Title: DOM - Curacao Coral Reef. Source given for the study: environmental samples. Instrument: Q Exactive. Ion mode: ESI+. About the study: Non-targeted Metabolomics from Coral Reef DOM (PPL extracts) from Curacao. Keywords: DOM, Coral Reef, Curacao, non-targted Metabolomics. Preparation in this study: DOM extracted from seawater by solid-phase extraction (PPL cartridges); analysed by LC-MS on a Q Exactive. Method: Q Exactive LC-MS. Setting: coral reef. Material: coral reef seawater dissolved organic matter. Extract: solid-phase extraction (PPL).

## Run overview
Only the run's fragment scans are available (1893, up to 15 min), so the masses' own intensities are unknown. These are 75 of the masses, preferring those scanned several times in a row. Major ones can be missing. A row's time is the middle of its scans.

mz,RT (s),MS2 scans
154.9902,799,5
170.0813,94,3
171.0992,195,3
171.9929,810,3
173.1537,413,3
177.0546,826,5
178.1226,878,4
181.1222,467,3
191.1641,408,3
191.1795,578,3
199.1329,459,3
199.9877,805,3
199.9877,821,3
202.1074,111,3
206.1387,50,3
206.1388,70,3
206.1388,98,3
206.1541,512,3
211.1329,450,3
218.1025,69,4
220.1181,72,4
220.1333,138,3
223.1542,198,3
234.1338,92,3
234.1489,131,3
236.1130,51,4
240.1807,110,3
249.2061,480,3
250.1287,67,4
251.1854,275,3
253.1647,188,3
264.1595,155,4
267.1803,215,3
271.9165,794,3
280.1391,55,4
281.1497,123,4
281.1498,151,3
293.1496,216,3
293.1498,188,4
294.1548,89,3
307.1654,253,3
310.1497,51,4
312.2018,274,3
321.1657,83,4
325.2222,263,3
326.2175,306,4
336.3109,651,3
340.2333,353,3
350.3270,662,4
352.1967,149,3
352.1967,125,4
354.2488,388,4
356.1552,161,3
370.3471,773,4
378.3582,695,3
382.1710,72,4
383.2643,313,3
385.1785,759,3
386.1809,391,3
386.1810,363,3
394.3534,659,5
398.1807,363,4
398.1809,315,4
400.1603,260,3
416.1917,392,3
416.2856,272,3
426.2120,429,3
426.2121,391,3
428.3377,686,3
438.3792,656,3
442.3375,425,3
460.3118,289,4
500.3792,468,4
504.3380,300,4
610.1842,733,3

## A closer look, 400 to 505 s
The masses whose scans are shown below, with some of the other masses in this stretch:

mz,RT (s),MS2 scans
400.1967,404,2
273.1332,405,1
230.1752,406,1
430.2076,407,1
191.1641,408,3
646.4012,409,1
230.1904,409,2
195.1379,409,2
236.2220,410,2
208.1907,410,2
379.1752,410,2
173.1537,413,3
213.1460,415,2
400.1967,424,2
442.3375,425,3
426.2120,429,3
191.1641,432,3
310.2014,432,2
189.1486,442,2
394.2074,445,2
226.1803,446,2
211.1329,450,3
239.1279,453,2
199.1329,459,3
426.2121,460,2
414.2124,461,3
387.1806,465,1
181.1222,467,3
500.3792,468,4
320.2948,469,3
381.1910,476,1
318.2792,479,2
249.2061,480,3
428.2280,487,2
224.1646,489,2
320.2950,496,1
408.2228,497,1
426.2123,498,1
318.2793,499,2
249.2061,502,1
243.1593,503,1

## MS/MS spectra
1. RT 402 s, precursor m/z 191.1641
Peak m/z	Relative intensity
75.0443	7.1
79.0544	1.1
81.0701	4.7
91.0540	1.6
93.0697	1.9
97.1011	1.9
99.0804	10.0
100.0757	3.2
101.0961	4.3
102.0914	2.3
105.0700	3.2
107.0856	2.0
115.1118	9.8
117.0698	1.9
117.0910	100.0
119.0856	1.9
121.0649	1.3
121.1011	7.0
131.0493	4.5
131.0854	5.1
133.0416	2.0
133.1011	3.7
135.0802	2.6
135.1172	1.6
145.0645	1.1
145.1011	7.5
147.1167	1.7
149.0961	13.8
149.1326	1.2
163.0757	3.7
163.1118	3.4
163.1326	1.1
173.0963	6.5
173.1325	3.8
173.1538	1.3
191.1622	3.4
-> C10H23O3+; most likely C10H22O3 as [M+H]+. No structure assigned.
Peaks: 191.1622 = C10H23O3+ (precursor); 121.1011 = C9H13+; 117.0910 = C6H13O2+ (loss of C4H10O); 115.1118 = C7H15O+ (loss of C3H8O2); 101.0961 = C6H13O+ (loss of C4H10O2); 99.0804 = C6H11O+; 81.0701 = C6H9+; 75.0443 = C3H7O2+

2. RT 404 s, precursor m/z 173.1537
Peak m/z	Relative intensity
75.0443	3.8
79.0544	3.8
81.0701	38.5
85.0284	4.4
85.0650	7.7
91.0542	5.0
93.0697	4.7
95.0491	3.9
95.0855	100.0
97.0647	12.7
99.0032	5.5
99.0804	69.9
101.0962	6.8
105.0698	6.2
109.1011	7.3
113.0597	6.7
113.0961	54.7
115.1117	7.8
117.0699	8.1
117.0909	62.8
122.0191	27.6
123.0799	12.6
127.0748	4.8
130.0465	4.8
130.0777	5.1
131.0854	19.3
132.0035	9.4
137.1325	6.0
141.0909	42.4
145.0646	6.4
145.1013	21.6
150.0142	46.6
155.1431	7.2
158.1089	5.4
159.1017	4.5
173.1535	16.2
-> C10H21O2+; most likely C10H20O2 as [M+H]+. No structure assigned. A better scan would help confirm this.
Peaks: 173.1535 = C10H21O2+ (precursor); 155.1431 = C10H19O+ (loss of H2O); 137.1325 = C10H17+ (loss of 2 H2O); 117.0909 = C6H13O2+ (loss of C4H8); 115.1117 = C7H15O+ (loss of C3H6O); 113.0961 = C7H13O+ (loss of C3H8O); 109.1011 = C8H13+; 101.0962 = C6H13O+ (loss of C4H8O); 99.0804 = C6H11O+ (loss of C4H10O); 95.0855 = C7H11+; 93.0697 = C7H9+; 85.0650 = C5H9O+ (loss of C5H12O); 81.0701 = C6H9+

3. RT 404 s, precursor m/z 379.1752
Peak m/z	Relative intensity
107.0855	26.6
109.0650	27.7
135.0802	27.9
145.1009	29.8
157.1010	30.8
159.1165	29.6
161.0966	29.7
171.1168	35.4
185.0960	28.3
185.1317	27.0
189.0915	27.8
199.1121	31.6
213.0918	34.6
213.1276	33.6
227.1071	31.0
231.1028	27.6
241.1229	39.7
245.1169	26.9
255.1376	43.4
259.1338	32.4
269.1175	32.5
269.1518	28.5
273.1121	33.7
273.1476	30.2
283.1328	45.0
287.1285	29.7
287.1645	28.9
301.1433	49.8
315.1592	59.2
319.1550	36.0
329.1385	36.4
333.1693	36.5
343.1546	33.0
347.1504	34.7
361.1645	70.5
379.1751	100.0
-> Ion formula C20H27O7+; adduct and structure open.
Peaks: 379.1751 = C20H27O7+ (precursor); 361.1645 = C20H25O6+ (loss of H2O); 343.1546 = C20H23O5+ (loss of 2 H2O); 333.1693 = C19H25O5+ (loss of CH2O2); 329.1385 = C19H21O5+; 315.1592 = C19H23O4+ (loss of CH2O2 + H2O); 301.1433 = C18H21O4+ (loss of C2H6O3); 287.1645 = C18H23O3+ (loss of C2H4O4); 287.1285 = C17H19O4+ (loss of C3H8O3); 283.1328 = C18H19O3+; 273.1476 = C17H21O3+; 273.1121 = C16H17O4+; 269.1175 = C17H17O3+; 255.1376 = C17H19O2+; 245.1169 = C15H17O3+; 241.1229 = C16H17O2+; 227.1071 = C15H15O2+; 213.1276 = C15H17O+; 213.0918 = C14H13O2+; 199.1121 = C14H15O+; 189.0915 = C12H13O2+; 185.1317 = C14H17+; 185.0960 = C13H13O+; 171.1168 = C13H15+; 161.0966 = C11H13O+; 159.1165 = C12H15+; 157.1010 = C12H13+; 145.1009 = C11H13+; 135.0802 = C9H11O+; 109.0650 = C7H9O+; 107.0855 = C8H11+

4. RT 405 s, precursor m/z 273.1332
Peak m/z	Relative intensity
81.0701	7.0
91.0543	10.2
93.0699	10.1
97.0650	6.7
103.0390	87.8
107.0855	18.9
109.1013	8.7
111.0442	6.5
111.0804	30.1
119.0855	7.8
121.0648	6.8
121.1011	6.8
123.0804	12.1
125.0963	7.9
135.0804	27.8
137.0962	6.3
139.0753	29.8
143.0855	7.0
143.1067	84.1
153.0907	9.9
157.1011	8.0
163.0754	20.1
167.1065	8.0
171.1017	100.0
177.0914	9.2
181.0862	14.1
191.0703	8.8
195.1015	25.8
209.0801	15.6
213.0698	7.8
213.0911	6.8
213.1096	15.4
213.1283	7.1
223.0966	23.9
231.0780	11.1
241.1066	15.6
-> Ion formula C13H21O6+; adduct and structure open.
Peaks: 241.1066 = C12H17O5+ (loss of CH4O); 223.0966 = C12H15O4+; 209.0801 = C11H13O4+; 195.1015 = C11H15O3+ (loss of C2H6O3); 191.0703 = C11H11O3+; 181.0862 = C10H13O3+ (loss of C3H8O3); 177.0914 = C11H13O2+; 171.1017 = C9H15O3+; 167.1065 = C10H15O2+; 163.0754 = C10H11O2+; 157.1011 = C12H13+; 153.0907 = C9H13O2+; 143.1067 = C8H15O2+; 143.0855 = C11H11+; 139.0753 = C8H11O2+; 137.0962 = C9H13O+; 135.0804 = C9H11O+; 125.0963 = C8H13O+; 123.0804 = C8H11O+; 121.1011 = C9H13+; 121.0648 = C8H9O+; 119.0855 = C9H11+; 111.0804 = C7H11O+; 111.0442 = C6H7O2+; 109.1013 = C8H13+; 107.0855 = C8H11+; 103.0390 = C4H7O3+; 97.0650 = C6H9O+; 93.0699 = C7H9+; 91.0543 = C7H7+; 81.0701 = C6H9+

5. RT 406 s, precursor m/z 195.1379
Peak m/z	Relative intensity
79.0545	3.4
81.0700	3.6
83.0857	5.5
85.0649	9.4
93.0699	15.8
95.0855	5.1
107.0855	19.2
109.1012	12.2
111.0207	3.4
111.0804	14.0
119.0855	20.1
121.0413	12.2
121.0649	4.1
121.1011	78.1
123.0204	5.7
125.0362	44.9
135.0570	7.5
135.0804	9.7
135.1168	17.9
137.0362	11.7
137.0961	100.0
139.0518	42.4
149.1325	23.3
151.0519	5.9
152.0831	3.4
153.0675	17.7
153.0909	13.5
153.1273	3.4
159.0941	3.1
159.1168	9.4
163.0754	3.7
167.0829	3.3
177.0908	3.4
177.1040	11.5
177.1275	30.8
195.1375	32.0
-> C12H19O2+; most likely C12H18O2 as [M+H]+. No structure assigned.
Peaks: 195.1375 = C12H19O2+ (precursor); 177.1275 = C12H17O+ (loss of H2O); 159.1168 = C12H15+ (loss of 2 H2O); 153.0909 = C9H13O2+ (loss of C3H6); 149.1325 = C11H17+ (loss of CH2O2); 137.0961 = C9H13O+ (loss of C3H6O); 135.1168 = C10H15+ (loss of C2H4O2); 135.0804 = C9H11O+ (loss of C3H8O); 121.1011 = C9H13+ (loss of C3H6O2); 121.0649 = C8H9O+ (loss of C4H10O); 119.0855 = C9H11+ (loss of C3H8O2); 111.0804 = C7H11O+ (loss of C5H8O); 109.1012 = C8H13+ (loss of C4H6O2); 107.0855 = C8H11+ (loss of C4H8O2); 95.0855 = C7H11+; 93.0699 = C7H9+; 85.0649 = C5H9O+; 83.0857 = C6H11+

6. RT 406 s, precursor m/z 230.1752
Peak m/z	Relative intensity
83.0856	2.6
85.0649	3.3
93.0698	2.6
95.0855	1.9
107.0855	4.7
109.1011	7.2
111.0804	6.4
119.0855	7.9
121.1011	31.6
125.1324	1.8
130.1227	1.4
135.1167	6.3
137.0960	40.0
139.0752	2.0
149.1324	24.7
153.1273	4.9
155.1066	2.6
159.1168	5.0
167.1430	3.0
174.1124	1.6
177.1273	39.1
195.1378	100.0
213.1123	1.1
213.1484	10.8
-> C12H24NO3+; most likely C12H20O3 as [M+NH4]+. No structure assigned. Likely class: Lactones.
Peaks: 213.1484 = C12H21O3+ (loss of NH3); 195.1378 = C12H19O2+ (loss of H2O + NH3); 177.1273 = C12H17O+ (loss of 2 H2O + NH3); 159.1168 = C12H15+; 153.1273 = C10H17O+ (loss of C2H7NO2); 149.1324 = C11H17+; 137.0960 = C9H13O+; 135.1167 = C10H15+; 121.1011 = C9H13+; 119.0855 = C9H11+; 111.0804 = C7H11O+; 109.1011 = C8H13+; 107.0855 = C8H11+

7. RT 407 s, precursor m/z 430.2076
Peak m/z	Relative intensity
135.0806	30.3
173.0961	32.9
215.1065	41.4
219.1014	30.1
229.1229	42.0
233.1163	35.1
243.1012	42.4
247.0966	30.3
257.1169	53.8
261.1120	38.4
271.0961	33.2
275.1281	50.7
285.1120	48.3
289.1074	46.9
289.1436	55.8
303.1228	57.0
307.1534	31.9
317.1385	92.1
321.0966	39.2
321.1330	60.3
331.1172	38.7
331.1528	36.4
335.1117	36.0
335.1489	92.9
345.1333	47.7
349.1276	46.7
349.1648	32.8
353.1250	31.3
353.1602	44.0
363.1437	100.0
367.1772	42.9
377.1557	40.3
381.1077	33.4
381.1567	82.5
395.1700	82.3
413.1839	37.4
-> C20H32NO9+; most likely C20H28O9 as [M+NH4]+. No structure assigned.
Peaks: 395.1700 = C20H27O8+ (loss of H2O + NH3); 363.1437 = C19H23O7+; 353.1602 = C18H25O7+ (loss of C2H7NO2); 349.1648 = C19H25O6+; 349.1276 = C18H21O7+; 345.1333 = C19H21O6+; 335.1489 = C18H23O6+; 335.1117 = C17H19O7+; 331.1172 = C18H19O6+; 321.1330 = C17H21O6+; 317.1385 = C18H21O5+; 307.1534 = C17H23O5+; 303.1228 = C17H19O5+; 289.1436 = C17H21O4+; 285.1120 = C17H17O4+; 233.1163 = C14H17O3+; 229.1229 = C15H17O2+; 219.1014 = C13H15O3+; 215.1065 = C14H15O2+; 173.0961 = C12H13O+; 135.0806 = C9H11O+

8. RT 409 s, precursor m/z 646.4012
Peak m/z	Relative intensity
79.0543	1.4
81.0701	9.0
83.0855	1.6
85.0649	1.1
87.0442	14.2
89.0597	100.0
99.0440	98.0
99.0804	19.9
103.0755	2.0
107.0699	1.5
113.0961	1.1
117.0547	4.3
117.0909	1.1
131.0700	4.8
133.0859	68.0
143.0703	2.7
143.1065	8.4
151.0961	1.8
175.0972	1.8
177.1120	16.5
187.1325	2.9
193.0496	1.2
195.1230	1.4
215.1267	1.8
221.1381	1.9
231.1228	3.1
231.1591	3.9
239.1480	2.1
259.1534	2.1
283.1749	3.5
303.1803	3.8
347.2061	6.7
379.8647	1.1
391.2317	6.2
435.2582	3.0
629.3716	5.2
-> C29H60NO14+; most likely C29H56O14 as [M+NH4]+. No structure assigned. Likely class: Carboxylic acids and derivatives.
Chance of each structure for C29H56O14 [M+NH4]+: C#CCOCCOCCOCCOCCOCCOCCOCCOCCOCCOCCOCCOCCOCCO (21%); other (79%)
Peaks: 347.2061 = C17H31O7+; 177.1120 = C8H17O4+; 143.1065 = C8H15O2+; 133.0859 = C6H13O3+; 131.0700 = C6H11O3+; 117.0547 = C5H9O3+; 99.0804 = C6H11O+; 99.0440 = C5H7O2+; 89.0597 = C4H9O2+; 87.0442 = C4H7O2+; 81.0701 = C6H9+

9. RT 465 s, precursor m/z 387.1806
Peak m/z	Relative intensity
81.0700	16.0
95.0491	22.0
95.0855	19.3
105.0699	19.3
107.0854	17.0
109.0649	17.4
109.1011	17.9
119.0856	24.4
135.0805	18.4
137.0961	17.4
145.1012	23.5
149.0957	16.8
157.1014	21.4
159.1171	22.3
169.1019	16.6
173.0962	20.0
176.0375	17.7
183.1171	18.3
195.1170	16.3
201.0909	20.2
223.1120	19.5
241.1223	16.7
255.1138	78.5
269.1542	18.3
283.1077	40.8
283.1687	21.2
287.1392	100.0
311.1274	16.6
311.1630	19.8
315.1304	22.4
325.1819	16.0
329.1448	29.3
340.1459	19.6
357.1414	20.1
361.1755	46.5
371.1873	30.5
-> Tentative composition C22H27O6+. This spectrum alone may not be enough to confirm it.
Chance of each structure for C22H26O6 [M+H]+: Cc1ccc(C2OC3COC(c4ccc(C)cc4)OC3C(C(O)CO)O2)cc1 (24%); Cc1cccc(C2OC3COC(c4cccc(C)c4)OC3C(C(O)CO)O2)c1 (3%); Cc1ccccc1C1OC2COC(c3ccccc3C)OC2C(C(O)CO)O1 (3%); other (70%)
Peaks: 311.1274 = C19H19O4+ (loss of C3H8O2); 283.1687 = C19H23O2+; 269.1542 = C18H21O2+; 241.1223 = C16H17O2+; 223.1120 = C16H15O+; 201.0909 = C13H13O2+; 195.1170 = C15H15+; 183.1171 = C14H15+; 173.0962 = C12H13O+; 169.1019 = C13H13+; 159.1171 = C12H15+; 157.1014 = C12H13+; 149.0957 = C10H13O+; 145.1012 = C11H13+; 137.0961 = C9H13O+; 135.0805 = C9H11O+; 119.0856 = C9H11+; 109.1011 = C8H13+; 109.0649 = C7H9O+; 107.0854 = C8H11+; 105.0699 = C8H9+; 95.0855 = C7H11+; 95.0491 = C6H7O+; 81.0700 = C6H9+

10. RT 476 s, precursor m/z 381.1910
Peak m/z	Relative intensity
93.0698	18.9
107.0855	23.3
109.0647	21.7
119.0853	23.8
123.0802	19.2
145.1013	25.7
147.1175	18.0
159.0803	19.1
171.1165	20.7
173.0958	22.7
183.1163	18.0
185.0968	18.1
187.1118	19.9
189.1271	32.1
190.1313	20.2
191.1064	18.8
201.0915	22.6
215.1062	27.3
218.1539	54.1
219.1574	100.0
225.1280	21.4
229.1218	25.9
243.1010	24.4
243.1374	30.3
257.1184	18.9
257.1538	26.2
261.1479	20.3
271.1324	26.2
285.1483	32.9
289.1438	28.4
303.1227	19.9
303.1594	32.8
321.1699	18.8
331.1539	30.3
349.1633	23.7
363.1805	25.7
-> C20H29O7+; most likely C20H28O7 as [M+H]+. No structure assigned.
Peaks: 363.1805 = C20H27O6+ (loss of H2O); 331.1539 = C19H23O5+; 321.1699 = C18H25O5+ (loss of C2H4O2); 303.1594 = C18H23O4+ (loss of C2H6O3); 303.1227 = C17H19O5+; 289.1438 = C17H21O4+ (loss of C3H8O3); 285.1483 = C18H21O3+; 271.1324 = C17H19O3+; 261.1479 = C16H21O3+; 257.1538 = C17H21O2+; 243.1374 = C16H19O2+; 229.1218 = C15H17O2+; 215.1062 = C14H15O2+; 201.0915 = C13H13O2+; 191.1064 = C12H15O2+; 189.1271 = C13H17O+; 187.1118 = C13H15O+; 185.0968 = C13H13O+; 183.1163 = C14H15+; 173.0958 = C12H13O+; 171.1165 = C13H15+; 159.0803 = C11H11O+; 147.1175 = C11H15+; 145.1013 = C11H13+; 123.0802 = C8H11O+; 119.0853 = C9H11+; 109.0647 = C7H9O+; 107.0855 = C8H11+; 93.0698 = C7H9+

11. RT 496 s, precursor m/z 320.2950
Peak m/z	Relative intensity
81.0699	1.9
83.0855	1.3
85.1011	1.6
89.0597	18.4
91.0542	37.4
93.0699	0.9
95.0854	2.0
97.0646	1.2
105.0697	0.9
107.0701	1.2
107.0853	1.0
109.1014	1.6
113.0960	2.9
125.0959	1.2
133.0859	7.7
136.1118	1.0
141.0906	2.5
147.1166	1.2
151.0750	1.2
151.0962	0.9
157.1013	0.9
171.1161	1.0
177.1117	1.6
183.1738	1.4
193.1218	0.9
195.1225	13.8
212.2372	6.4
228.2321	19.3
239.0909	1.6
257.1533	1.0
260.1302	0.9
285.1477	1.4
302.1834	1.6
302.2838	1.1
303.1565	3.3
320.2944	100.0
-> [M]+ of C21H38NO; a weak lead is benzyl-(2-hydroxydodecyl)-dimethylazanium, CCCCCCCCCCC(O)C[N+](C)(C)Cc1ccccc1 or something close to it. Likely class: Benzene and substituted derivatives.
Chance of each structure for C21H38NO [M]+: benzyl-(2-hydroxydodecyl)-dimethylazanium, CCCCCCCCCCC(O)C[N+](C)(C)Cc1ccccc1 (29%); other (71%)
Peaks: 320.2944 = C21H38NO+ (precursor); 228.2321 = C14H30NO+ (loss of C7H8); 212.2372 = C14H30N+; 113.0960 = C7H13O+; 109.1014 = C8H13+; 95.0854 = C7H11+; 91.0542 = C7H7+; 85.1011 = C6H13+; 81.0699 = C6H9+

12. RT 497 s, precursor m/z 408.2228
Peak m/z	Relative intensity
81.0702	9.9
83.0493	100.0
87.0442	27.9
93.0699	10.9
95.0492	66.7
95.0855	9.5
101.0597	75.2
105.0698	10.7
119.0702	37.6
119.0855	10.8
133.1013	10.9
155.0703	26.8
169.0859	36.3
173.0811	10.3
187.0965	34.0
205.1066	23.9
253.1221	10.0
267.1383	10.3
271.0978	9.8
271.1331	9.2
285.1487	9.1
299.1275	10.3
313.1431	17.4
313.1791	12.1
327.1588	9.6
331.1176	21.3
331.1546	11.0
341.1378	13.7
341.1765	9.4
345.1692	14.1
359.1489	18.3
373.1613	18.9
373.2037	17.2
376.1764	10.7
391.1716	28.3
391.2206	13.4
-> C18H34NO9+; most likely C18H30O9 as [M+NH4]+. No structure assigned. Likely class: Carboxylic acids and derivatives. A better scan would help confirm this.
Peaks: 205.1066 = C9H17O5+; 187.0965 = C9H15O4+; 173.0811 = C8H13O4+; 169.0859 = C9H13O3+; 155.0703 = C8H11O3+; 133.1013 = C10H13+; 119.0855 = C9H11+; 119.0702 = C5H11O3+; 105.0698 = C8H9+; 101.0597 = C5H9O2+; 95.0855 = C7H11+; 95.0492 = C6H7O+; 93.0699 = C7H9+; 87.0442 = C4H7O2+; 83.0493 = C5H7O+; 81.0702 = C6H9+

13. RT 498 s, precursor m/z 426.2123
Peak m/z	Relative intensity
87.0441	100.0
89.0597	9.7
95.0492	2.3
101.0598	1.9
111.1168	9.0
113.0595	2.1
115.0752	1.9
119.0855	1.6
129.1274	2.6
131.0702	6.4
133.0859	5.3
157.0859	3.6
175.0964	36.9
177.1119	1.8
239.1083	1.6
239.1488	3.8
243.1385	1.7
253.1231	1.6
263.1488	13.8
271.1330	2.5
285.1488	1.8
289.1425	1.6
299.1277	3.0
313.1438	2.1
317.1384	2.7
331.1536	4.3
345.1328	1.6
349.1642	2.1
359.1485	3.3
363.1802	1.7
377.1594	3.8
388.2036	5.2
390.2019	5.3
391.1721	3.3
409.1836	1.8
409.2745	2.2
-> C21H32NO8+; most likely C21H28O8 as [M+NH4]+. No structure assigned.
Peaks: 331.1536 = C19H23O5+; 263.1488 = C12H23O6+; 175.0964 = C8H15O4+; 133.0859 = C6H13O3+; 131.0702 = C6H11O3+; 111.1168 = C8H15+; 89.0597 = C4H9O2+; 87.0441 = C4H7O2+

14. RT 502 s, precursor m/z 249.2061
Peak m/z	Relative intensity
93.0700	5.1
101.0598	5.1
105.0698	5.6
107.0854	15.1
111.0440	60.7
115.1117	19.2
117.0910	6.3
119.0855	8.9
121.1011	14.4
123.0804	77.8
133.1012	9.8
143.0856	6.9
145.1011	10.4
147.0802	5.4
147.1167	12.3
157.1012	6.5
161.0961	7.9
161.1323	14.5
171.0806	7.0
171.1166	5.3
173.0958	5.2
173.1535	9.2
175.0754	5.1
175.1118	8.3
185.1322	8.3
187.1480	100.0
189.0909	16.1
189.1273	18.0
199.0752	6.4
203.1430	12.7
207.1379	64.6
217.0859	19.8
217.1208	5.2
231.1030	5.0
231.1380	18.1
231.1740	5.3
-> C13H29O4+; most likely C13H28O4 as [M+H]+. No structure assigned.

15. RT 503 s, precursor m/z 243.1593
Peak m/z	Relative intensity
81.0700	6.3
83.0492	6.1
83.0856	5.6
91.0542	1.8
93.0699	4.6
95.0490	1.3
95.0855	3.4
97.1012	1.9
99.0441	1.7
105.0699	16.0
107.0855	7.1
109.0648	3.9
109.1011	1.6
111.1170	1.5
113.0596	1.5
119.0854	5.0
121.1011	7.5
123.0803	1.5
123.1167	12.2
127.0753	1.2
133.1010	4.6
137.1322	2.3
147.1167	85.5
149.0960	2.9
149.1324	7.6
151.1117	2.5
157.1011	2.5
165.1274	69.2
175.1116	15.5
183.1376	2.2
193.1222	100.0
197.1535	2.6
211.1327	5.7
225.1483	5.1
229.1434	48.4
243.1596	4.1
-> Tentatively the lipid FA 12:2;O2 methyl ester (C13H22O4, [M+H]+).
Peaks: 243.1596 = C13H23O4+ (precursor); 229.1434 = C12H21O4+ (loss of CH2); 225.1483 = C13H21O3+ (loss of H2O); 211.1327 = C12H19O3+ (loss of CH4O); 193.1222 = C12H17O2+; 175.1116 = C12H15O+; 165.1274 = C11H17O+ (loss of C2H6O3); 149.1324 = C11H17+ (loss of C2H6O4); 147.1167 = C11H15+; 133.1010 = C10H13+; 123.1167 = C9H15+; 121.1011 = C9H13+; 119.0854 = C9H11+; 107.0855 = C8H11+; 105.0699 = C8H9+; 93.0699 = C7H9+; 83.0856 = C6H11+; 83.0492 = C5H7O+; 81.0700 = C6H9+

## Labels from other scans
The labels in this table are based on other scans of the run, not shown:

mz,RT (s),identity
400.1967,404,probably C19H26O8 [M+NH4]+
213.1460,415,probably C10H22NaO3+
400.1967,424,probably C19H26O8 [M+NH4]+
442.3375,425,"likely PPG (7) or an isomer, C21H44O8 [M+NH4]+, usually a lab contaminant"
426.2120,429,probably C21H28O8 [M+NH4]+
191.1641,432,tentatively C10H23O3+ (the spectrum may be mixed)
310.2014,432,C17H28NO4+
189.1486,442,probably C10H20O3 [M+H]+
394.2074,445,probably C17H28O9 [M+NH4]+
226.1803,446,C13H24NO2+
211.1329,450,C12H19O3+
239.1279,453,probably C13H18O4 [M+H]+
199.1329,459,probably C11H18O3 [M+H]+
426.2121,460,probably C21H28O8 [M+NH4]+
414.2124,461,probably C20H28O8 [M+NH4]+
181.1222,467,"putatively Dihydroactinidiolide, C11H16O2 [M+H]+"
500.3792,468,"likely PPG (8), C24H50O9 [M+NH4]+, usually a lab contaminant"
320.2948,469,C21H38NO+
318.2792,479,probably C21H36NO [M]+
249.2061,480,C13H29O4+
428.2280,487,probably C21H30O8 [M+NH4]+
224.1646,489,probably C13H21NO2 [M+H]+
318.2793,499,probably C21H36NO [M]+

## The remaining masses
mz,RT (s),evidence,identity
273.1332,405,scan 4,C13H21O6+
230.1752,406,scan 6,probably C12H20O3 [M+NH4]+
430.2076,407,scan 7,probably C20H28O9 [M+NH4]+
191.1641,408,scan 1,probably C10H22O3 [M+H]+
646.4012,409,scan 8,probably C29H56O14 [M+NH4]+
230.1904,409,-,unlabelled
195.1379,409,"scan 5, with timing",probably [M+H-H2O]+ of the molecule that gives 230.1752 (C12H20O3)
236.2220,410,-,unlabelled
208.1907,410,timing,probably [M+NH4]+ of the molecule that gives 191.1641 (C10H22O3)
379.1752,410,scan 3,C20H27O7+
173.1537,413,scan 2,probably C10H20O2 [M+H]+
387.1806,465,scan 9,tentatively C22H27O6+
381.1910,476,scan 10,probably C20H28O7 [M+H]+
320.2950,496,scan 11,"tentatively benzyl-(2-hydroxydodecyl)-dimethylazanium or an isomer, C21H38NO [M]+, usually a lab contaminant"
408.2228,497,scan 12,probably C18H30O9 [M+NH4]+
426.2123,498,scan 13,probably C21H28O8 [M+NH4]+
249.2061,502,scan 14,probably C13H28O4 [M+H]+
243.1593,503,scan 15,"tentatively FA 12:2;O2 methyl ester, C13H22O4 [M+H]+"

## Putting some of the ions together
- At 406 s, 2 masses probably come from one molecule, C12H20O3: 230.1752 [M+NH4]+ and 195.1379 [M+H-H2O]+.
- At 408 s, 2 masses probably come from one molecule, C10H22O3: 191.1641 [M+H]+ and 208.1907 [M+NH4]+.